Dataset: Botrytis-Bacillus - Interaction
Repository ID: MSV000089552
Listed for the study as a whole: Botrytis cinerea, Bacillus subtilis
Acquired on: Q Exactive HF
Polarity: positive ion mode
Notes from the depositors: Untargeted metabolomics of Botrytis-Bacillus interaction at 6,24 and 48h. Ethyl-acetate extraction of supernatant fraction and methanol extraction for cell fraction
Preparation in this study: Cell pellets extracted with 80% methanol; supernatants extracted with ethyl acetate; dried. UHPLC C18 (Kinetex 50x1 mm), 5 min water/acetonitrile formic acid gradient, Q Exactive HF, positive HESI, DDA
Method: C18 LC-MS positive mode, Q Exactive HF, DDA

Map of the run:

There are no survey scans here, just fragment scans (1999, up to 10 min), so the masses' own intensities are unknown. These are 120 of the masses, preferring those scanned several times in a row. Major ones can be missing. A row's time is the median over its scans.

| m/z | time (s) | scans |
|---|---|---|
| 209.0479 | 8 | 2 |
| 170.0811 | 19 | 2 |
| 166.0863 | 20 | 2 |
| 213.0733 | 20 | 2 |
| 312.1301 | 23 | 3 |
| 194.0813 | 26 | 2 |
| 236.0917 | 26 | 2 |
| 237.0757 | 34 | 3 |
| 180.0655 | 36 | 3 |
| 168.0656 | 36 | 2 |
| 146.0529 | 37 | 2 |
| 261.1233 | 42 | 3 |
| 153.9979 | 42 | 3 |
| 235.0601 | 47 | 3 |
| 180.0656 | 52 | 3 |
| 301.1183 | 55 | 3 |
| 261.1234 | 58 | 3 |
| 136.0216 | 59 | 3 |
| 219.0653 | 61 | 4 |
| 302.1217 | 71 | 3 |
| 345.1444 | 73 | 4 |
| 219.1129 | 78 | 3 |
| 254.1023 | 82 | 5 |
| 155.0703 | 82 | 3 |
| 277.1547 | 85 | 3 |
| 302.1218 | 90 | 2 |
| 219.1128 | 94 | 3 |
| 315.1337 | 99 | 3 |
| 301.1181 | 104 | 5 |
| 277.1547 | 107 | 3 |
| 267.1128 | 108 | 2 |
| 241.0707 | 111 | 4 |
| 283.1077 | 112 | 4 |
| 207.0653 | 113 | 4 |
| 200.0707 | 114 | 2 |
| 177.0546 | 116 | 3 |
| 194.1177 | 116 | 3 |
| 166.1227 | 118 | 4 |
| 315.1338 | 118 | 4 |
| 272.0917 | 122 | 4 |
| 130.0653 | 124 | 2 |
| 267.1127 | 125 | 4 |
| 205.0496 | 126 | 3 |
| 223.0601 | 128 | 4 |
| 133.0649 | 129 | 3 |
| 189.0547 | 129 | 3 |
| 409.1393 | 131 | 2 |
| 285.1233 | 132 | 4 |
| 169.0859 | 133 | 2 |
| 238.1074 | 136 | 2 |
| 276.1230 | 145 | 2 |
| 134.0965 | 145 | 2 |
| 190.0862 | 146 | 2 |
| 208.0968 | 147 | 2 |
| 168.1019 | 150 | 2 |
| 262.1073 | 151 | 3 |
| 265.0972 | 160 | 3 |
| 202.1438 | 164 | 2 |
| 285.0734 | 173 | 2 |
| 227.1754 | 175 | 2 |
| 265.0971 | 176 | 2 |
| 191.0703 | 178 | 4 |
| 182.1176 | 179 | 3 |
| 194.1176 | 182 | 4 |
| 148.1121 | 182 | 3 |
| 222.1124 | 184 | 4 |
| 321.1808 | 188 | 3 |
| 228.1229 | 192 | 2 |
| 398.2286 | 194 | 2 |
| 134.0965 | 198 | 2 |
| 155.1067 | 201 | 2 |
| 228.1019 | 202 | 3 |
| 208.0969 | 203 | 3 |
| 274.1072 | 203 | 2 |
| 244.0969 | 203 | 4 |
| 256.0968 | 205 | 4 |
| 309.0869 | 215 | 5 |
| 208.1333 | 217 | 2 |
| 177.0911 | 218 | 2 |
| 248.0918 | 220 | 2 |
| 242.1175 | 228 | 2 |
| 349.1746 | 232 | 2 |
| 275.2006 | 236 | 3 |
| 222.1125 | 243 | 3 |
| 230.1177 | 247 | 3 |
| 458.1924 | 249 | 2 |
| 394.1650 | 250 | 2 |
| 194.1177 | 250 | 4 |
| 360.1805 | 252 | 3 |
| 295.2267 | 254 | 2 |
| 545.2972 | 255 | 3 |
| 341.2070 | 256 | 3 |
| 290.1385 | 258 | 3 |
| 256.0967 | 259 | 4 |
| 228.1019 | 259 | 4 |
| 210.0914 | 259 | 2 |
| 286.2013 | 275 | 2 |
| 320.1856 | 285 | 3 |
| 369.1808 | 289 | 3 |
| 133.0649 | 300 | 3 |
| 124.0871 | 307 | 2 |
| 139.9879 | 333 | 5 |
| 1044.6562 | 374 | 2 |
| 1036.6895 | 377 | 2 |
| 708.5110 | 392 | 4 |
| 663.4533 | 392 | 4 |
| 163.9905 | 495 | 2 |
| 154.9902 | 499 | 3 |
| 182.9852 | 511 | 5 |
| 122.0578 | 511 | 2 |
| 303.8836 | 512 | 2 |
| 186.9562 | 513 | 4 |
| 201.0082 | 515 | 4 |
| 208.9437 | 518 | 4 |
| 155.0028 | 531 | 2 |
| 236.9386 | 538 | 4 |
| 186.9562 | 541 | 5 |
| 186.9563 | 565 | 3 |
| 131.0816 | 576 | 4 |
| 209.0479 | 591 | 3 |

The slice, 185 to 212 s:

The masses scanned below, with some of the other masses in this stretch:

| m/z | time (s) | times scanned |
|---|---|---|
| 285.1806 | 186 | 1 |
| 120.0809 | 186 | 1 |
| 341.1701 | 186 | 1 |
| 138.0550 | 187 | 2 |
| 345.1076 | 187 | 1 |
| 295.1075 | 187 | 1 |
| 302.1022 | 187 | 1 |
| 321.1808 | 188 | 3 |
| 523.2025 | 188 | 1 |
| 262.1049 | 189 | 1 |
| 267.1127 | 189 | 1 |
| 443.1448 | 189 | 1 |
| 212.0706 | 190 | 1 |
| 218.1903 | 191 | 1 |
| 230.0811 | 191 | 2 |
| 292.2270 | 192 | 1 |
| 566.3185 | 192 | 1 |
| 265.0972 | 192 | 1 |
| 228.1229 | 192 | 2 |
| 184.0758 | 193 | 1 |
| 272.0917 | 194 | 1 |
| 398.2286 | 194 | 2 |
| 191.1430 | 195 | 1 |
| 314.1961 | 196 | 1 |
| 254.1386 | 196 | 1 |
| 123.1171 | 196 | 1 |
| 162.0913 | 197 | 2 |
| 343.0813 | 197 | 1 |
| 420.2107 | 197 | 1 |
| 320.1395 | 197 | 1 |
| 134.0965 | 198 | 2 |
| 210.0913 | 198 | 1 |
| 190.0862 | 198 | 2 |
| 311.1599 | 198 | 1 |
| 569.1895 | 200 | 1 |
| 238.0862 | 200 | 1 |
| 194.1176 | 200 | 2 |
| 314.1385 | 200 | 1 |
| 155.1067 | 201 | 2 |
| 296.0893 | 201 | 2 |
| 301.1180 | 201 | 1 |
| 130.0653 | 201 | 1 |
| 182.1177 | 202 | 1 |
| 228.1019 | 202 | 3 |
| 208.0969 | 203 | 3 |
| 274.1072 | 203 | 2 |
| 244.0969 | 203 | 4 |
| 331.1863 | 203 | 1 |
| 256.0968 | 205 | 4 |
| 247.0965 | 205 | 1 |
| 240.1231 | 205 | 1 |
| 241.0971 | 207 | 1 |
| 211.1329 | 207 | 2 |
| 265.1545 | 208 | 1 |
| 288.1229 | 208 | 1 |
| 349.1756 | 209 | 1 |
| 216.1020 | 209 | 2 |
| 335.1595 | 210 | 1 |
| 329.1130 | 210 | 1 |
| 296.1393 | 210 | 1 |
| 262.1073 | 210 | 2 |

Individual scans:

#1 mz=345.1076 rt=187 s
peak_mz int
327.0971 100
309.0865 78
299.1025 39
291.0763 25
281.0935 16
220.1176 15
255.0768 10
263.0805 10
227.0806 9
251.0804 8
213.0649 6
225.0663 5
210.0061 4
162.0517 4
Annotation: Likely formula C17H16N2O6 ([M+H]+, ion C17H17N2O6+).

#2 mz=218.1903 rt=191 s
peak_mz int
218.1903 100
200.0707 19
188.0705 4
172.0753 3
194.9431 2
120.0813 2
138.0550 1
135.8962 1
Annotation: Fragments with one fitting formula: 120.0813 C8H10N+.

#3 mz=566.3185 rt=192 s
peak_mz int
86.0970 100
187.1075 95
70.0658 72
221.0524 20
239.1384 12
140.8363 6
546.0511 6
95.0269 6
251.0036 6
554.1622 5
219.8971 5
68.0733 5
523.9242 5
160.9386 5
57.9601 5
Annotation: Likely formula C27H43N5O8 ([M+H]+, ion C27H44N5O8+). This ion alone may not settle the call.
Peak assignments: 70.0658 C4H8N+; 86.0970 C5H12N+; 187.1075 C8H15N2O3+; 221.0524 C5H9N4O6+; 239.1384 C10H17N5O2+•

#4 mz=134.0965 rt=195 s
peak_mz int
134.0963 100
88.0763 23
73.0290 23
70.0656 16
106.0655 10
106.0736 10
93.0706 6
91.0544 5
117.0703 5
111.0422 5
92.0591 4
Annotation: Ion formula C9H12N+; adduct and structure open.

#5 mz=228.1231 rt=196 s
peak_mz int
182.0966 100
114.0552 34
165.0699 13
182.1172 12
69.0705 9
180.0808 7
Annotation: Ion formula probably C11H18NO4+.

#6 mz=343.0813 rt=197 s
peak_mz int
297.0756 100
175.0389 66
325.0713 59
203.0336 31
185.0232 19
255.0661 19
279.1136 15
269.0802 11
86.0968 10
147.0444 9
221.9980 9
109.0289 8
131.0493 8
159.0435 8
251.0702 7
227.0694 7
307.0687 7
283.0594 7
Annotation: Mass differences fit H2O to 325.0713, CH2O2 to 297.0756. Fragments with one fitting formula: 109.0289 C6H5O2+, 86.0968 C5H12N+.

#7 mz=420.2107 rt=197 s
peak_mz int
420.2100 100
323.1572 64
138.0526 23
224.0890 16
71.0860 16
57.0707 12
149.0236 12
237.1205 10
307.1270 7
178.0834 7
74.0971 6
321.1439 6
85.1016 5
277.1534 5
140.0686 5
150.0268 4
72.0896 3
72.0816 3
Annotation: Likely formula C19H31N3O6 ([M+Na]+, ion C19H31N3NaO6+). Likely class: Carboxylic acids and derivatives.
Peak assignments: 57.0707 C4H9+; 71.0860 C5H11+; 72.0816 C4H10N+; 74.0971 C4H12N+; 85.1016 C6H13+; 138.0526 C5H9NNaO2+; 140.0686 C5H11NNaO2+; 149.0236 C8H5O3+; 237.1205 C10H18N2NaO3+; 277.1534 C13H22N2NaO3+; 307.1270 C13H20N2NaO5+; 420.2100 C19H31N3NaO6+ (precursor)

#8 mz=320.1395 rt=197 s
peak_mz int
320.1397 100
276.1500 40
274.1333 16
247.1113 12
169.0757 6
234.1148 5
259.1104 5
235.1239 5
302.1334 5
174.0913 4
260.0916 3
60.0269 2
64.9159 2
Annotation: Likely formula C19H17N3O2 ([M+H]+, ion C19H18N3O2+).
Peak assignments: 169.0757 C11H9N2+; 174.0913 C11H12NO+; 234.1148 C16H14N2+•; 235.1239 C16H15N2+ (loss of C3H3NO2); 259.1104 C17H13N3+•; 276.1500 C18H18N3+ (loss of CO2); 320.1397 C19H18N3O2+ (precursor)

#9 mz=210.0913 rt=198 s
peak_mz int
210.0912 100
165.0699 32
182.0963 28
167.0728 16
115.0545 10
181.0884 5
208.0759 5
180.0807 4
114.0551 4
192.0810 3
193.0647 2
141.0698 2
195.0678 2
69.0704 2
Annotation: Ion formula C14H12NO+; adduct and structure open.
Peak assignments: 115.0545 C9H7+ (loss of C5H5NO); 141.0698 C11H9+ (loss of C3H3NO); 165.0699 C13H9+ (loss of CH3NO); 167.0728 C12H9N+•; 180.0807 C13H10N+ (loss of CH2O); 181.0884 C13H11N+•; 182.0963 C13H12N+ (loss of CO); 192.0810 C14H10N+ (loss of H2O); 193.0647 C14H9O+ (loss of NH3); 210.0912 C14H12NO+ (precursor)

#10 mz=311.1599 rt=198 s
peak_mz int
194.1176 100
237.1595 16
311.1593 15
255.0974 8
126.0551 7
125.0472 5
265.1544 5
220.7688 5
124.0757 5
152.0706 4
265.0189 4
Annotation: Likely formula C15H22N2O5 ([M+H]+, ion C15H23N2O5+). Likely class: Carboxylic acids and derivatives.
Peak assignments: 124.0757 C7H10NO+; 126.0551 C6H8NO2+; 152.0706 C8H10NO2+; 194.1176 C11H16NO2+; 237.1595 C13H21N2O2+ (loss of C2H2O3); 255.0974 C11H15N2O5+ (loss of C4H8); 265.1544 C14H21N2O3+ (loss of CH2O2); 311.1593 C15H23N2O5+ (precursor)

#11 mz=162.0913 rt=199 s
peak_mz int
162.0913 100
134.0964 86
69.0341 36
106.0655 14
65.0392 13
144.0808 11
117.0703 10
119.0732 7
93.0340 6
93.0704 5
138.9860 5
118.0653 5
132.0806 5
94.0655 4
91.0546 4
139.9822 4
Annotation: Ion formula C10H12NO+; adduct and structure open.
Peak assignments: 65.0392 C5H5+ (loss of C5H7NO); 69.0341 C4H5O+ (loss of C6H7N); 91.0546 C7H7+ (loss of C3H5NO); 93.0340 C6H5O+ (loss of C4H7N); 93.0704 C7H9+ (loss of C3H3NO); 94.0655 C6H8N+ (loss of C4H4O); 106.0655 C7H8N+ (loss of C3H4O); 117.0703 C9H9+ (loss of CH3NO); 118.0653 C8H8N+ (loss of C2H4O); 132.0806 C9H10N+ (loss of CH2O); 134.0964 C9H12N+ (loss of CO); 144.0808 C10H10N+ (loss of H2O); 162.0913 C10H12NO+ (precursor)

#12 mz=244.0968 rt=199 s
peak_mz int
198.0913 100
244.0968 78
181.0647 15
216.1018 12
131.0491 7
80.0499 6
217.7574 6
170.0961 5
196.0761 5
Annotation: Likely formula C14H13NO3 ([M+H]+, ion C14H14NO3+).
Peak assignments: 80.0499 C5H6N+; 131.0491 C9H7O+; 170.0961 C12H12N+ (loss of C2H2O3); 181.0647 C13H9O+ (loss of CH5NO2); 196.0761 C13H10NO+ (loss of CH4O2); 198.0913 C13H12NO+ (loss of CH2O2); 216.1018 C13H14NO2+ (loss of CO); 244.0968 C14H14NO3+ (precursor)

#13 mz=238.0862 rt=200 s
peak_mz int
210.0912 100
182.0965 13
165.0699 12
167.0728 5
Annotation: Ion formula C15H12NO2+; adduct and structure open.
Peak assignments: 165.0699 C13H9+ (loss of C2H3NO2); 182.0965 C13H12N+ (loss of C2O2); 210.0912 C14H12NO+ (loss of CO)

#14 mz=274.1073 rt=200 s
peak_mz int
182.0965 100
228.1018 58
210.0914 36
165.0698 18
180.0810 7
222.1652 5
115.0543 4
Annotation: Likely formula C15H15NO4 ([M+H]+, ion C15H16NO4+).
Peak assignments: 115.0543 C9H7+; 165.0698 C13H9+; 180.0810 C13H10N+ (loss of C2H6O4); 182.0965 C13H12N+ (loss of C2H4O4); 210.0914 C14H12NO+ (loss of CH2O2 + H2O); 228.1018 C14H14NO2+ (loss of CH2O2)

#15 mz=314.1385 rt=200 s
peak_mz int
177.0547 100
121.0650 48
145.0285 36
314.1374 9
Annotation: [M+H]+, C18H19NO4, C(=O)(C=Cc1ccc(O)c(OC)c1)NCCc1ccc(O)cc1, feruloyltyramine [level 2]. (Benzenoids / Phenols).
Peak assignments: 121.0650 C8H9O+ (*CCc1ccc(O)cc1); 145.0285 C9H5O2+; 177.0547 C10H9O3+ feruloyl acylium; 314.1374 C18H20NO4+ (precursor)

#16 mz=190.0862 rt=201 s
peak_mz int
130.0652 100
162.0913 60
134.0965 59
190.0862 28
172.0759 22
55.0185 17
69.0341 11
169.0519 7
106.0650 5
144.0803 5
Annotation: Ion formula C11H12NO2+; adduct and structure open.
Peak assignments: 55.0185 C3H3O+; 69.0341 C4H5O+; 106.0650 C7H8N+ (loss of C4H4O2); 130.0652 C9H8N+ (loss of C2H4O2); 134.0965 C9H12N+ (loss of C2O2); 144.0803 C10H10N+ (loss of CH2O2); 162.0913 C10H12NO+ (loss of CO); 172.0759 C11H10NO+ (loss of H2O); 190.0862 C11H12NO2+ (precursor)

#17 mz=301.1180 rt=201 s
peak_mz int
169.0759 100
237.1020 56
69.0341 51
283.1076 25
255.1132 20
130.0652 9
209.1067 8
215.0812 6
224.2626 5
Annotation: Likely formula C16H16N2O4 ([M+H]+, ion C16H17N2O4+).
Peak assignments: 69.0341 C4H5O+; 130.0652 C9H8N+; 169.0759 C11H9N2+; 215.0812 C12H11N2O2+ (loss of C4H6O2); 237.1020 C15H13N2O+ (loss of CH2O2 + H2O); 255.1132 C15H15N2O2+ (loss of CH2O2); 283.1076 C16H15N2O3+ (loss of H2O)

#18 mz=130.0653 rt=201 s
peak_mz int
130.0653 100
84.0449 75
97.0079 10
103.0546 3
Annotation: Ion formula probably C9H8N+.

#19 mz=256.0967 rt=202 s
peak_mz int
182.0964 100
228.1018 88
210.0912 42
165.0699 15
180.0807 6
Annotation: Comes out with scan 14, and the two masses fit one molecule, C15H15NO4, as [M+H]+ there and [M+H-H2O]+ here. That would make the ion C15H14NO3+.
Peak assignments: 165.0699 C13H9+ (loss of C2H5NO3); 180.0807 C13H10N+ (loss of C2H4O3); 182.0964 C13H12N+ (loss of C2H2O3); 210.0912 C14H12NO+ (loss of CH2O2); 228.1018 C14H14NO2+ (loss of CO)
Possible structures for C15H13NO3 [M+H]+ (probability): O=Cc1ccc2n1C(Cc1ccccc1)C(=O)OC2 (31%); not listed (69%)

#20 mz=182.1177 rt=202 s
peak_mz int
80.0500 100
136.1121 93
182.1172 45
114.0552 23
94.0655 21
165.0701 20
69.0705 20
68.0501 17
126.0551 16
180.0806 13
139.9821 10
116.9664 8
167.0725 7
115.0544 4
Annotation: Likely formula C10H15NO2 ([M+H]+, ion C10H16NO2+). Likely class: Carboxylic acids and derivatives.
Peak assignments: 68.0501 C4H6N+; 69.0705 C5H9+; 80.0500 C5H6N+; 94.0655 C6H8N+ (loss of C4H8O2); 114.0552 C5H8NO2+ (loss of C5H8); 115.0544 C9H7+; 126.0551 C6H8NO2+ (loss of C4H8); 136.1121 C9H14N+ (loss of CH2O2); 182.1172 C10H16NO2+ (precursor)
Possible structures for C10H15NO2 [M+H]+ (probability): 4-methyl-2-(1h-pyrrol-1-yl)pentanoic acid, CC(C)CC(C(=O)O)n1cccc1 (24%); 3-methyl-2-pyrrol-1-ylpentanoic acid, CCC(C)C(C(=O)O)n1cccc1 (6%); not listed (70%)

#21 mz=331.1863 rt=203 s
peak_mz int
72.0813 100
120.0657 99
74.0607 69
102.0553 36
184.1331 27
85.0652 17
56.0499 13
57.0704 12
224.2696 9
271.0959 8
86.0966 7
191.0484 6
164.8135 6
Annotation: Likely formula C15H26N2O6 ([M+H]+, ion C15H27N2O6+). Likely class: Carboxylic acids and derivatives.
Peak assignments: 56.0499 C3H6N+; 57.0704 C4H9+; 72.0813 C4H10N+; 74.0607 C3H8NO+; 85.0652 C5H9O+; 86.0966 C5H12N+; 102.0553 C4H8NO2+; 120.0657 C4H10NO3+; 184.1331 C10H18NO2+

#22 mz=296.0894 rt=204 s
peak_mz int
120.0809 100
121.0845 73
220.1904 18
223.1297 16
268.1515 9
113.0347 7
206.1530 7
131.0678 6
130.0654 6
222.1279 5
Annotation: Elutes with scan 14, and together they fit one molecule, C15H15NO4, as [M+H]+ there and [M+Na]+ here. The ion is then C15H15NNaO4+.

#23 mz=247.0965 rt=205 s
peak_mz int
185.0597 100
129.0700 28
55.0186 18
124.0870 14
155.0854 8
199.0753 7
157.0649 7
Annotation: Ion formula C14H15O4+; adduct and structure open.
Peak assignments: 55.0186 C3H3O+; 129.0700 C10H9+; 155.0854 C12H11+ (loss of C2H4O4); 157.0649 C11H9O+ (loss of C3H6O3); 185.0597 C12H9O2+ (loss of C2H6O2); 199.0753 C13H11O2+ (loss of CH4O2)

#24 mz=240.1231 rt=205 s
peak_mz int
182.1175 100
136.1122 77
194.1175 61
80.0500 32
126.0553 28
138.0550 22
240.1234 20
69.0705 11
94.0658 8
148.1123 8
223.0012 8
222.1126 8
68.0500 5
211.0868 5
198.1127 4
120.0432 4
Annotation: Likely formula C12H17NO4 ([M+H]+, ion C12H18NO4+). Likely class: Carboxylic acids and derivatives.
Peak assignments: 68.0500 C4H6N+; 69.0705 C5H9+; 80.0500 C5H6N+; 94.0658 C6H8N+; 126.0553 C6H8NO2+; 136.1122 C9H14N+; 138.0550 C7H8NO2+; 148.1123 C10H14N+ (loss of C2H4O4); 182.1175 C10H16NO2+ (loss of C2H2O2); 194.1175 C11H16NO2+ (loss of CH2O2); 198.1127 C10H16NO3+ (loss of C2H2O); 222.1126 C12H16NO3+ (loss of H2O); 240.1234 C12H18NO4+ (precursor)
Possible structures for C12H17NO4 [M+H]+ (probability): 2-[2-(2-hydroxyacetyl)pyrrol-1-yl]-3-methylpentanoic acid, CCC(C)C(C(=O)O)n1cccc1C(=O)CO (12%); not listed (88%)

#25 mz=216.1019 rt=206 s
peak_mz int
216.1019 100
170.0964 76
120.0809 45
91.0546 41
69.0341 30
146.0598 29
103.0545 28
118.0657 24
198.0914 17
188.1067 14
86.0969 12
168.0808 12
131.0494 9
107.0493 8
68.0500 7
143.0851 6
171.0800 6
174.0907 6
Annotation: Ion formula C13H14NO2+; adduct and structure open.
Peak assignments: 68.0500 C4H6N+; 69.0341 C4H5O+; 91.0546 C7H7+; 103.0545 C8H7+; 107.0493 C7H7O+; 118.0657 C8H8N+ (loss of C5H6O2); 120.0809 C8H10N+ (loss of C5H4O2); 131.0494 C9H7O+ (loss of C4H7NO); 143.0851 C11H11+ (loss of C2H3NO2); 146.0598 C9H8NO+ (loss of C4H6O); 168.0808 C12H10N+ (loss of CH4O2); 170.0964 C12H12N+ (loss of CH2O2); 171.0800 C12H11O+ (loss of CH3NO); 174.0907 C11H12NO+ (loss of C2H2O); 188.1067 C12H14NO+ (loss of CO); 198.0914 C13H12NO+ (loss of H2O); 216.1019 C13H14NO2+ (precursor)

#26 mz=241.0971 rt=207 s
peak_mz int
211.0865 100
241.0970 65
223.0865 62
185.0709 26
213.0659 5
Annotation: Likely formula C14H12N2O2 ([M+H]+, ion C14H13N2O2+).
Peak assignments: 185.0709 C11H9N2O+ (loss of C3H4O); 211.0865 C13H11N2O+ (loss of CH2O); 213.0659 C12H9N2O2+ (loss of C2H4); 223.0865 C14H11N2O+ (loss of H2O); 241.0970 C14H13N2O2+ (precursor)
Possible structures for C14H12N2O2 [M+H]+ (probability): 3-hydroxy-1-(9H-pyrido[3,4-b]indol-1-yl)propan-1-one, O=C(CCO)c1nccc2c1[nH]c1ccccc12 (in silico) (21%); not listed (79%)

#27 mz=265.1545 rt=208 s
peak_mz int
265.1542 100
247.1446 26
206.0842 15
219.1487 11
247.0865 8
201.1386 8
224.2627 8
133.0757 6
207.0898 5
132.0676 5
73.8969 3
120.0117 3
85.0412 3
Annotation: Ion formula probably C14H21N2O3+. This ion alone may not settle the call.
Peak assignments: 132.0676 C8H8N2+•; 133.0757 C8H9N2+; 201.1386 C13H17N2+ (loss of CH2O2 + H2O); 219.1487 C13H19N2O+ (loss of CH2O2); 247.1446 C14H19N2O2+ (loss of H2O); 265.1542 C14H21N2O3+ (precursor)

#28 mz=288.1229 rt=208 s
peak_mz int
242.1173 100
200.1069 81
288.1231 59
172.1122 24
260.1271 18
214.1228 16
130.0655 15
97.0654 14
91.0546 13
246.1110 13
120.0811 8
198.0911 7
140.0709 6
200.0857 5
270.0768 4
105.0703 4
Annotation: Ion formula C16H18NO4+; adduct and structure open. Likely class: Carboxylic acids and derivatives.
Peak assignments: 91.0546 C7H7+; 97.0654 C6H9O+; 105.0703 C8H9+; 120.0811 C8H10N+; 130.0655 C9H8N+; 140.0709 C7H10NO2+; 172.1122 C12H14N+; 198.0911 C13H12NO+ (loss of C3H6O3); 200.1069 C13H14NO+ (loss of C3H4O3); 214.1228 C14H16NO+ (loss of C2H2O3); 242.1173 C15H16NO2+ (loss of CH2O2); 288.1231 C16H18NO4+ (precursor)

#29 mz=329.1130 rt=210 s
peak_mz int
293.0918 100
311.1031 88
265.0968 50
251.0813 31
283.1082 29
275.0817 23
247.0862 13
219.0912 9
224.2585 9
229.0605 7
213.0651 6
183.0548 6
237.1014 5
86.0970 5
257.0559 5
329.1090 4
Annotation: Likely formula C17H16N2O5 ([M+H]+, ion C17H17N2O5+). Likely class: Harmala alkaloids.
Peak assignments: 183.0548 C11H7N2O+; 219.0912 C15H11N2+; 229.0605 C12H9N2O3+; 247.0862 C16H11N2O+; 251.0813 C15H11N2O2+ (loss of C2H6O3); 257.0559 C13H9N2O4+ (loss of C4H8O); 265.0968 C16H13N2O2+ (loss of CH2O2 + H2O); 275.0817 C17H11N2O2+ (loss of 3 H2O); 283.1082 C16H15N2O3+ (loss of CH2O2); 293.0918 C17H13N2O3+ (loss of 2 H2O); 311.1031 C17H15N2O4+ (loss of H2O)
Possible structures for C17H16N2O5 [M+H]+ (probability): O=C(O)c1cc2c([nH]c3ccccc32)c(C(=O)CCC(O)CO)n1 (in silico) (17%); not listed (83%)

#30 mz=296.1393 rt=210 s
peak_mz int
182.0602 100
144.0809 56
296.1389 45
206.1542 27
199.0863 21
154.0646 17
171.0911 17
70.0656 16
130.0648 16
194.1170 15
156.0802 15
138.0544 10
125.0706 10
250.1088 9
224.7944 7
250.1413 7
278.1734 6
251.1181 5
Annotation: Likely formula C17H17N3O2 ([M+H]+, ion C17H18N3O2+).
Peak assignments: 70.0656 C4H8N+; 125.0706 C6H9N2O+; 130.0648 C9H8N+; 138.0544 C7H8NO2+; 144.0809 C10H10N+; 154.0646 C11H8N+; 156.0802 C11H10N+; 171.0911 C11H11N2+; 182.0602 C12H8NO+; 199.0863 C12H11N2O+ (loss of C5H7NO); 251.1181 C16H15N2O+ (loss of CH3NO); 296.1389 C17H18N3O2+ (precursor)
Possible structures for C17H17N3O2 [M+H]+ (probability): O=C1C2Cc3c([nH]c4ccccc34)CN2C(=O)C2CCCN12 (48%); Cc1[nH]c2ccccc2c1C=C1NC(=O)C2CCCN2C1=O (5%); O=C1C2Cc3c([nH]c4ccccc34)CN2C(=O)CN1C1CC1 (4%); not listed (43%)

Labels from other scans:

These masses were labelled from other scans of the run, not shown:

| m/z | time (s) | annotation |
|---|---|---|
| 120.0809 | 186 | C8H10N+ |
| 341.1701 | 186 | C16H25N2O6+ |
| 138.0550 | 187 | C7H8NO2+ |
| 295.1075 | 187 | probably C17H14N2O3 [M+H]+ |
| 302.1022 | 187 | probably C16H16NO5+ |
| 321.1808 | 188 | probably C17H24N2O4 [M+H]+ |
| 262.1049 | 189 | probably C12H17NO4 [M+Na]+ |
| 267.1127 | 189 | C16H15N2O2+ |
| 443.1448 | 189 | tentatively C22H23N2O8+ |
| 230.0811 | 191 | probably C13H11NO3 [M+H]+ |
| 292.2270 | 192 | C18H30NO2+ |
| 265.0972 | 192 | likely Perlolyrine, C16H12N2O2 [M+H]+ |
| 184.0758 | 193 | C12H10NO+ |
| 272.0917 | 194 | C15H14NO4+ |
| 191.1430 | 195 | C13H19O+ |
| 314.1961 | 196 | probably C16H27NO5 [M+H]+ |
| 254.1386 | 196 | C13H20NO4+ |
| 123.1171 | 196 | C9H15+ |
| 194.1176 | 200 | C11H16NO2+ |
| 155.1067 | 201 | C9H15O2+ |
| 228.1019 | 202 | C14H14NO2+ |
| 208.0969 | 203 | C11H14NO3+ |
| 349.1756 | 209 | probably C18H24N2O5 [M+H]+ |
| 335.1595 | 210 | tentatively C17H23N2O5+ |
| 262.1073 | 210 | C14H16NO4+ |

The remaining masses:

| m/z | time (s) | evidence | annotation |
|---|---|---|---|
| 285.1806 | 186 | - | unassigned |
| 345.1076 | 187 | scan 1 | probably C17H16N2O6 [M+H]+ |
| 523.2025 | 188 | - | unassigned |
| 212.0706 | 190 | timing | probably [M+H-H2O]+ of the molecule that gives 230.0811 (C13H11NO3) |
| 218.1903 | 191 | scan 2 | unassigned |
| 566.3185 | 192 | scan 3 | probably C27H43N5O8 [M+H]+ |
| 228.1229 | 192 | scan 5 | tentatively C11H18NO4+ |
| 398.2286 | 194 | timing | probably [M+H]+ of the molecule that gives 420.2107 (C19H31N3O6) |
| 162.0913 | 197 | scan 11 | C10H12NO+ |
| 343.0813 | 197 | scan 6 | unassigned |
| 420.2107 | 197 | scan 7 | probably C19H31N3O6 [M+Na]+ |
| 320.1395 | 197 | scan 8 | probably C19H17N3O2 [M+H]+ |
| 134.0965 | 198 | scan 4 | probably C9H12N+ |
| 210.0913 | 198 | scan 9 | C14H12NO+ |
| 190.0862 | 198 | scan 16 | C11H12NO2+ |
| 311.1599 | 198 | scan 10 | probably C15H22N2O5 [M+H]+ |
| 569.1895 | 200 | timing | probably [2M+Na]+ of the molecule that gives 274.1072 (C15H15NO4) |
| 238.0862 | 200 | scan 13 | C15H12NO2+ |
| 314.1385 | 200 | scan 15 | putatively feruloyltyramine, C18H19NO4 [M+H]+ |
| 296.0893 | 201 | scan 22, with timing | probably [M+Na]+ of the molecule that gives 274.1072 (C15H15NO4) |
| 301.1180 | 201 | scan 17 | probably C16H16N2O4 [M+H]+ |
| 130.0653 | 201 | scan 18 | tentatively C9H8N+ |
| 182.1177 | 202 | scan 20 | probably C10H15NO2 [M+H]+ |
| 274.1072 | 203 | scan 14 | probably C15H15NO4 [M+H]+ |
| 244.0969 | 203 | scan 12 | probably C14H13NO3 [M+H]+ |
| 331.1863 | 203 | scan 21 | probably C15H26N2O6 [M+H]+ |
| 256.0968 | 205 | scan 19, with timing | probably [M+H-H2O]+ of the molecule that gives 274.1072 (C15H15NO4) |
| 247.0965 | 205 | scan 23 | C14H15O4+ |
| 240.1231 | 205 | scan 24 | probably C12H17NO4 [M+H]+ |
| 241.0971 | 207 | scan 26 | probably C14H12N2O2 [M+H]+ |
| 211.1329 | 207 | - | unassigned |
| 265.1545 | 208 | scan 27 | tentatively C14H21N2O3+ |
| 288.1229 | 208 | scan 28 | C16H18NO4+ |
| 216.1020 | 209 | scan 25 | C13H14NO2+ |
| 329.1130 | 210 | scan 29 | probably C17H16N2O5 [M+H]+ |
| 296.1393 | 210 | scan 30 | probably C17H17N3O2 [M+H]+ |

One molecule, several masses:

- At 191 s, 2 masses probably come from one molecule, C13H11NO3: 230.0811 [M+H]+ and 212.0706 [M+H-H2O]+.
- At 197 s, 2 masses probably come from one molecule, C19H31N3O6: 420.2107 [M+Na]+ and 398.2286 [M+H]+.
- At 203 s, 4 masses probably come from one molecule, C15H15NO4: 274.1072 [M+H]+, 296.0893 [M+Na]+, 256.0968 [M+H-H2O]+ and 569.1895 [2M+Na]+.